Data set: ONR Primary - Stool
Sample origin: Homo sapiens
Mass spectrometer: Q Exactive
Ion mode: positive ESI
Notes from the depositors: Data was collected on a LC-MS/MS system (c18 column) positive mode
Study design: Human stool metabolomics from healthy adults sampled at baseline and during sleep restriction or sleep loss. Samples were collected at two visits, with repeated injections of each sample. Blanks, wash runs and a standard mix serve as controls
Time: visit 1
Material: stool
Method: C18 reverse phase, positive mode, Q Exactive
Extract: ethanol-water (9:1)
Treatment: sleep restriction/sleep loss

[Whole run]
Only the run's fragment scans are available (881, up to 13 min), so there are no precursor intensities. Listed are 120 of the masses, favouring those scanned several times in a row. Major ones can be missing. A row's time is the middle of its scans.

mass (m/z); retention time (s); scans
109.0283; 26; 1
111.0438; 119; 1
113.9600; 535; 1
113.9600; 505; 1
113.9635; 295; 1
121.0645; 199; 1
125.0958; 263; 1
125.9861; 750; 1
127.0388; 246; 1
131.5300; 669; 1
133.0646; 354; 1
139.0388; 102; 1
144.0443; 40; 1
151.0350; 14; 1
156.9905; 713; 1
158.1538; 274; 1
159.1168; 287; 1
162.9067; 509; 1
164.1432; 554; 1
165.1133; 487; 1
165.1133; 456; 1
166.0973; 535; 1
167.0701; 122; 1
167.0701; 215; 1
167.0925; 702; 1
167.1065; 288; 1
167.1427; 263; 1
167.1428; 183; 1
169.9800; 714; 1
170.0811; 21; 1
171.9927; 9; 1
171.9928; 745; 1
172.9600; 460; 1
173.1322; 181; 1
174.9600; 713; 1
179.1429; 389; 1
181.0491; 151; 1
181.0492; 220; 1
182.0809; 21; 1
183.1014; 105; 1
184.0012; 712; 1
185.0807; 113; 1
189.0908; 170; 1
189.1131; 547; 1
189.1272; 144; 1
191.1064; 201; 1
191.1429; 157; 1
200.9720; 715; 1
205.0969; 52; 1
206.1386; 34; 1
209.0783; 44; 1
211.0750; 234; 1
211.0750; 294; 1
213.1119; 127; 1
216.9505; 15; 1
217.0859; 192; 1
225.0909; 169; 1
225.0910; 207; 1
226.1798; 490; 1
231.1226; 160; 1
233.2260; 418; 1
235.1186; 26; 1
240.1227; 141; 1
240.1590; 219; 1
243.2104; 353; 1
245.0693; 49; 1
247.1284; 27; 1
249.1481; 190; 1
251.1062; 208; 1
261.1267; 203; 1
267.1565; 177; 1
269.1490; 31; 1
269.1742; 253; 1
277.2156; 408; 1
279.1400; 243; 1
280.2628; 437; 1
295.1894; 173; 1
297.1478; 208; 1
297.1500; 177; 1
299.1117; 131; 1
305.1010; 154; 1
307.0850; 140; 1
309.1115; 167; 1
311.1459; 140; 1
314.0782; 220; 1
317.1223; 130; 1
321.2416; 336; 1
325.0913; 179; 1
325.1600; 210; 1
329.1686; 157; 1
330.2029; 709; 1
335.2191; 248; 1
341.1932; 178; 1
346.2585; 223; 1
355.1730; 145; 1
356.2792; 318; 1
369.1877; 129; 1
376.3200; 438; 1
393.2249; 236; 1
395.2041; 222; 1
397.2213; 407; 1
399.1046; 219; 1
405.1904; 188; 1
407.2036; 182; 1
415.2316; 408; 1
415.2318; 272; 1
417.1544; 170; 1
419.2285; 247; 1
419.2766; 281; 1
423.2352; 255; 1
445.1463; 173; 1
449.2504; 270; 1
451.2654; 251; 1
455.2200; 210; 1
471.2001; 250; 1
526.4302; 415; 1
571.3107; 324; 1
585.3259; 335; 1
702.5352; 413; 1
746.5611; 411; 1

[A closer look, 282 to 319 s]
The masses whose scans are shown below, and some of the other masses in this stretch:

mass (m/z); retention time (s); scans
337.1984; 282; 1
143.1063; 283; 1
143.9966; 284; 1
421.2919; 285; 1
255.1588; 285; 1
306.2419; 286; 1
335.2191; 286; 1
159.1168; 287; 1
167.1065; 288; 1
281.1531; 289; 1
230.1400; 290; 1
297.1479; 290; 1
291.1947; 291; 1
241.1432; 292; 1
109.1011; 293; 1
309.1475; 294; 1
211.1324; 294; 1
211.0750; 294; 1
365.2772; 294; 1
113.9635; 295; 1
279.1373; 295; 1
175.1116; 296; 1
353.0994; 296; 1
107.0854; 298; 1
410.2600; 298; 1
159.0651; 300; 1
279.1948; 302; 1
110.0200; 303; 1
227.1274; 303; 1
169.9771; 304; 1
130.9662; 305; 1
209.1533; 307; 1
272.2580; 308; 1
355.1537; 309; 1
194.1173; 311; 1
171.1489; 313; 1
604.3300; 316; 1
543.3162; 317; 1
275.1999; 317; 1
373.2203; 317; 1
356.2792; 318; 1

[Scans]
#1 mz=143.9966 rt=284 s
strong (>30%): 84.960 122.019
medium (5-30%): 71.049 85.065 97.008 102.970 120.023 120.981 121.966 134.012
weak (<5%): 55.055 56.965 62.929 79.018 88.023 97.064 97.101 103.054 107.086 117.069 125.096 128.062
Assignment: Reads as inorganic or metal-containing ion. This scan alone may not settle the call.

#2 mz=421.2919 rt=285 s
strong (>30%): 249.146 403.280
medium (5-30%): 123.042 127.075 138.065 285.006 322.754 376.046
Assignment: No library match. No confident formula. Low-mass fragments fit 127.075 C7H11O2+.

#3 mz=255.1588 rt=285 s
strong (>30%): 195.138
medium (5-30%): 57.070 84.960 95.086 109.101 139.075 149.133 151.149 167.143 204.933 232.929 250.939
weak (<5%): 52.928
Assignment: Likely formula C14H22O4 ([M+H]+, ion C14H23O4+).
Fragment ions: m/z 57.070 C4H9+ | m/z 95.086 C7H11+ | m/z 109.101 C8H13+ | m/z 139.075 C8H11O2+ | m/z 149.133 C11H17+ | m/z 151.149 C11H19+ | m/z 167.143 C11H19O+ | m/z 195.138 C12H19O2+

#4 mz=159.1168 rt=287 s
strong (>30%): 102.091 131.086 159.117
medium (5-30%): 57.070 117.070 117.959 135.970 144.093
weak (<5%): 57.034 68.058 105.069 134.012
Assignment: The ion is C12H15+. This scan alone may not settle the call.

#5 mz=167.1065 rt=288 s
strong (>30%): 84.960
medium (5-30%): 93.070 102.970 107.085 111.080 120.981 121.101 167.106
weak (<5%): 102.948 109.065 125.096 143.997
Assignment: Likely formula C10H14O2 ([M+H]+, ion C10H15O2+). Much of the strong signal is not assigned to this ion.

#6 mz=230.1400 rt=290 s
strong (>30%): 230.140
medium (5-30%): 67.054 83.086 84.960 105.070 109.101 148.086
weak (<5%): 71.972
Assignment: Likely formula C12H15N5 ([M+H]+, ion C12H16N5+).
Fragment ions: m/z 67.054 C5H7+ | m/z 83.086 C6H11+ | m/z 105.070 C8H9+ | m/z 109.101 C8H13+ | m/z 148.086 C8H10N3+ | m/z 230.140 precursor
Structure candidates for C12H15N5 [M+H]+, most likely first: Cc1cc(Nc2cc(C)nc(C)n2)nc(C)n1 17% | Cc1cc(Nc2nc(C)cc(C)n2)nc(C)n1 (in silico) 4% | other 79%

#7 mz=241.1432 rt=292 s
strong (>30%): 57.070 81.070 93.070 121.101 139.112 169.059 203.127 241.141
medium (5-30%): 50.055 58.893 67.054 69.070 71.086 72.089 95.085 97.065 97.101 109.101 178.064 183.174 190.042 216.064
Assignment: The ion is C13H21O4+. Another ion of the same compound would help confirm this.
Fragment ions: m/z 57.070 C4H9+ | m/z 67.054 C5H7+ | m/z 69.070 C5H9+ | m/z 71.086 C5H11+ | m/z 81.070 C6H9+ | m/z 93.070 C7H9+ | m/z 95.085 C7H11+ | m/z 97.065 C6H9O+ | m/z 97.101 C7H13+ | m/z 109.101 C8H13+ | m/z 121.101 C9H13+ | m/z 139.112 C9H15O+ | m/z 203.127 C10H19O4+ | m/z 241.141 precursor

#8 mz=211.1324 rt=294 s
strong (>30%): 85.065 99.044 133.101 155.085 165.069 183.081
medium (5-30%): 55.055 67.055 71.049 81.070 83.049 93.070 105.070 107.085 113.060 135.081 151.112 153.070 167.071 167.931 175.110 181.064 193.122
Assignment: The ion is C12H19O3+.
Fragment ions: m/z 55.055 C4H7+ | m/z 67.055 C5H7+ | m/z 71.049 C4H7O+ | m/z 81.070 C6H9+ | m/z 83.049 C5H7O+ | m/z 85.065 C5H9O+ | m/z 93.070 C7H9+ | m/z 99.044 C5H7O2+ | m/z 105.070 C8H9+ | m/z 107.085 C8H11+ | m/z 113.060 C6H9O2+ | m/z 133.101 C10H13+ | m/z 135.081 C9H11O+ | m/z 151.112 C10H15O+ | m/z 167.071 C9H11O3+ | m/z 193.122 C12H17O2+

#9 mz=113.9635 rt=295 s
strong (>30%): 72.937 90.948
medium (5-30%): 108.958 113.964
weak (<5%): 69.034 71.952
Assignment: Probably not a sample metabolite as such: iron adduct ion, FeC2H4NO+.

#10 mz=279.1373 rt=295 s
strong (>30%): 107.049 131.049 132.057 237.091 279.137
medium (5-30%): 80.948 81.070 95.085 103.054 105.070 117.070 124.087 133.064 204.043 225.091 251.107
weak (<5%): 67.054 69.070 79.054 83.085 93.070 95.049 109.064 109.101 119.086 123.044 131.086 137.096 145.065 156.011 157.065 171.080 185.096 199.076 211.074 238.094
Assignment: Ion formula probably C19H19O2+.
Fragment ions: m/z 81.070 C6H9+ | m/z 95.085 C7H11+ | m/z 103.054 C8H7+ | m/z 105.070 C8H9+ | m/z 107.049 C7H7O+ | m/z 109.101 C8H13+ | m/z 117.070 C9H9+ | m/z 131.049 C9H7O+ | m/z 131.086 C10H11+ | m/z 132.057 C9H8O+• | m/z 133.064 C9H9O+ | m/z 157.065 C11H9O+ | m/z 225.091 C15H13O2+ | m/z 237.091 C16H13O2+ | m/z 251.107 C17H15O2+ | m/z 279.137 precursor

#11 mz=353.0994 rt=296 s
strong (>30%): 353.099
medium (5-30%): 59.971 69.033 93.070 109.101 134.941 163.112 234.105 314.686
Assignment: Ion formula probably C18H18NaO6+. This scan alone may not settle the call.
Fragment ions: m/z 69.033 C4H5O+ | m/z 93.070 C7H9+ | m/z 109.101 C8H13+ | m/z 163.112 C11H15O+ | m/z 353.099 precursor

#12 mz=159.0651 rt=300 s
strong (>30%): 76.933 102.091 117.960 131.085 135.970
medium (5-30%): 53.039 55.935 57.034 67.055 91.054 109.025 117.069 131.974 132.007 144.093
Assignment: Reads as inorganic or metal-containing ion. This scan alone may not settle the call.

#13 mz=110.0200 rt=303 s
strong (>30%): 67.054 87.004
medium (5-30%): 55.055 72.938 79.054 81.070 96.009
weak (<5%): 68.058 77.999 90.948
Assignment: Reads as inorganic or metal-containing ion. This scan alone may not settle the call.

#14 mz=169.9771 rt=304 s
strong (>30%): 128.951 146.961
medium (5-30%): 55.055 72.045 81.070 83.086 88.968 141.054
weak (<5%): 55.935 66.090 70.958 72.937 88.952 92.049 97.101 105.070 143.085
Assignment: Reads as inorganic or metal-containing ion.

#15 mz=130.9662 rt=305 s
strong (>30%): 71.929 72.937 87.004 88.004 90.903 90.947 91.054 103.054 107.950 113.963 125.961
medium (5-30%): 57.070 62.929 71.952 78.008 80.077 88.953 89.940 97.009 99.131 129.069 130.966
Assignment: Reads as inorganic or metal-containing ion.

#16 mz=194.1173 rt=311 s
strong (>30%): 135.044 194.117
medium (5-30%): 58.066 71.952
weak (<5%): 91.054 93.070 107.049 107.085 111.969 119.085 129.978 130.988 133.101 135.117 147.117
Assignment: Likely formula C11H16NO2 ([M]+, ion C11H16NO2+).
Fragment ions: m/z 58.066 C3H8N+ | m/z 107.085 C8H11+ | m/z 135.044 C8H7O2+ | m/z 194.117 precursor
Structure candidates for C11H16NO2 [M]+, most likely first: (4-carboxyphenyl)methyl-trimethylazanium, C[N+](C)(C)Cc1ccc(C(=O)O)cc1 53% | (3-carboxyphenyl)methyl-trimethylazanium, C[N+](C)(C)Cc1cccc(C(=O)O)c1 6% | other 41%

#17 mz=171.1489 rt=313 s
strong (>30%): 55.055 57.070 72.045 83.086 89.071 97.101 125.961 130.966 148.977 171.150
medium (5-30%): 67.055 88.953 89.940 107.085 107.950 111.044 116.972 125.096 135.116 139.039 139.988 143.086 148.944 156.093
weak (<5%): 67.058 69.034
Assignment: [M+H]+ of C9H18N2O; best candidate, uncertain: 3-Cyclohexyl-1,1-dimethylurea, CN(C)C(=O)NC1CCCCC1.
Fragment ions: m/z 55.055 C4H7+ | m/z 57.070 C4H9+ | m/z 67.055 C5H7+ | m/z 69.034 C4H5O+ | m/z 72.045 C3H6NO+ | m/z 83.086 C6H11+ | m/z 89.071 C3H9N2O+ | m/z 97.101 C7H13+ | m/z 107.085 C8H11+ | m/z 125.096 C8H13O+ | m/z 171.150 precursor
Structure candidates for C9H18N2O [M+H]+, most likely first: 3-Cyclohexyl-1,1-dimethylurea, CN(C)C(=O)NC1CCCCC1 57% | other 43%

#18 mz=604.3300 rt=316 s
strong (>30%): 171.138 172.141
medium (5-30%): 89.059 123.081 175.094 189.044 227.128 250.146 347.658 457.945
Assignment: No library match. No confident formula. Low-mass fragments fit 171.138 C10H19O2+, 123.081 C8H11O+, 89.059 C4H9O2+.

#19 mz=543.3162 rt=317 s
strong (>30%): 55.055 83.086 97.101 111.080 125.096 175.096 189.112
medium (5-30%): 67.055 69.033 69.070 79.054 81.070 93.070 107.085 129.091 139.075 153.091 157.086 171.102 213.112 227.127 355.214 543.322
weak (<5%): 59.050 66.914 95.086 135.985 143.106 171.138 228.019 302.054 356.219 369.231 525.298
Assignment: Ion formula probably C28H47O10+. This scan alone may not settle the call.
Fragment ions: m/z 55.055 C4H7+ | m/z 59.050 C3H7O+ | m/z 67.055 C5H7+ | m/z 69.033 C4H5O+ | m/z 69.070 C5H9+ | m/z 79.054 C6H7+ | m/z 81.070 C6H9+ | m/z 83.086 C6H11+ | m/z 93.070 C7H9+ | m/z 97.101 C7H13+ | m/z 107.085 C8H11+ | m/z 111.080 C7H11O+ | m/z 125.096 C8H13O+ | m/z 129.091 C7H13O2+ | m/z 139.075 C8H11O2+ | m/z 143.106 C8H15O2+ | m/z 153.091 C9H13O2+ | m/z 157.086 C8H13O3+ | m/z 171.102 C9H15O3+ | m/z 171.138 C10H19O2+ | m/z 175.096 C8H15O4+ | m/z 189.112 C9H17O4+ | m/z 213.112 C11H17O4+ | m/z 227.127 C12H19O4+ | m/z 543.322 precursor

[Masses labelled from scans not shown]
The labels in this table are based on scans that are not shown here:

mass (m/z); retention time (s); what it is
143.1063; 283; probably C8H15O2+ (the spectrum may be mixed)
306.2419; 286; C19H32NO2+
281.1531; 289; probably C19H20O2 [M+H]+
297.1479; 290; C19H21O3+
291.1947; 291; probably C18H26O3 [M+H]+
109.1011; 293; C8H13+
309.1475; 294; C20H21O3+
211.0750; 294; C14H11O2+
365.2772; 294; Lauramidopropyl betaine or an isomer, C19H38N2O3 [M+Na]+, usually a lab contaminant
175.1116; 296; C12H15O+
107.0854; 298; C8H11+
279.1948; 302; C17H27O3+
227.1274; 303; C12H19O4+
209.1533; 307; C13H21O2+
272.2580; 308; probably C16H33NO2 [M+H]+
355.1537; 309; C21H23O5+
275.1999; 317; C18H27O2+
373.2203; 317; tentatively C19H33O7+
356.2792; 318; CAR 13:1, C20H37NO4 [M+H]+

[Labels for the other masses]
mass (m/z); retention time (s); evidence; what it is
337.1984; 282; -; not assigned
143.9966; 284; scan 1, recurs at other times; probably an inorganic or metal-containing ion (perhaps background, or a peak's tail)
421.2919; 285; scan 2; not assigned
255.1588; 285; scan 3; probably C14H22O4 [M+H]+
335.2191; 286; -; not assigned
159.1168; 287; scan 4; probably C12H15+
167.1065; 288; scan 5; probably C10H14O2 [M+H]+ (the spectrum may be mixed)
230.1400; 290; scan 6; probably C12H15N5 [M+H]+
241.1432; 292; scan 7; probably C13H21O4+
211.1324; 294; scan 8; C12H19O3+
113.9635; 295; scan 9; probably an iron adduct ion
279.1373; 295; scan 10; tentatively C19H19O2+
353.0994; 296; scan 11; tentatively C18H18NaO6+
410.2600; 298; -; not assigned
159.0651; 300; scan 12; probably an inorganic or metal-containing ion
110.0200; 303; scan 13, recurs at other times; probably an inorganic or metal-containing ion (perhaps background, or a peak's tail)
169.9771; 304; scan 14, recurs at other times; probably an inorganic or metal-containing ion (perhaps background, or a peak's tail)
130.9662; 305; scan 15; probably an inorganic or metal-containing ion
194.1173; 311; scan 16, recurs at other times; probably C11H16NO2 [M]+ (perhaps background, or a peak's tail)
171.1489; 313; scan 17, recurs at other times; tentatively 3-Cyclohexyl-1,1-dimethylurea, C9H18N2O [M+H]+ (perhaps background, or a peak's tail)
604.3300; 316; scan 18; not assigned
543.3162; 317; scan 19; tentatively C28H47O10+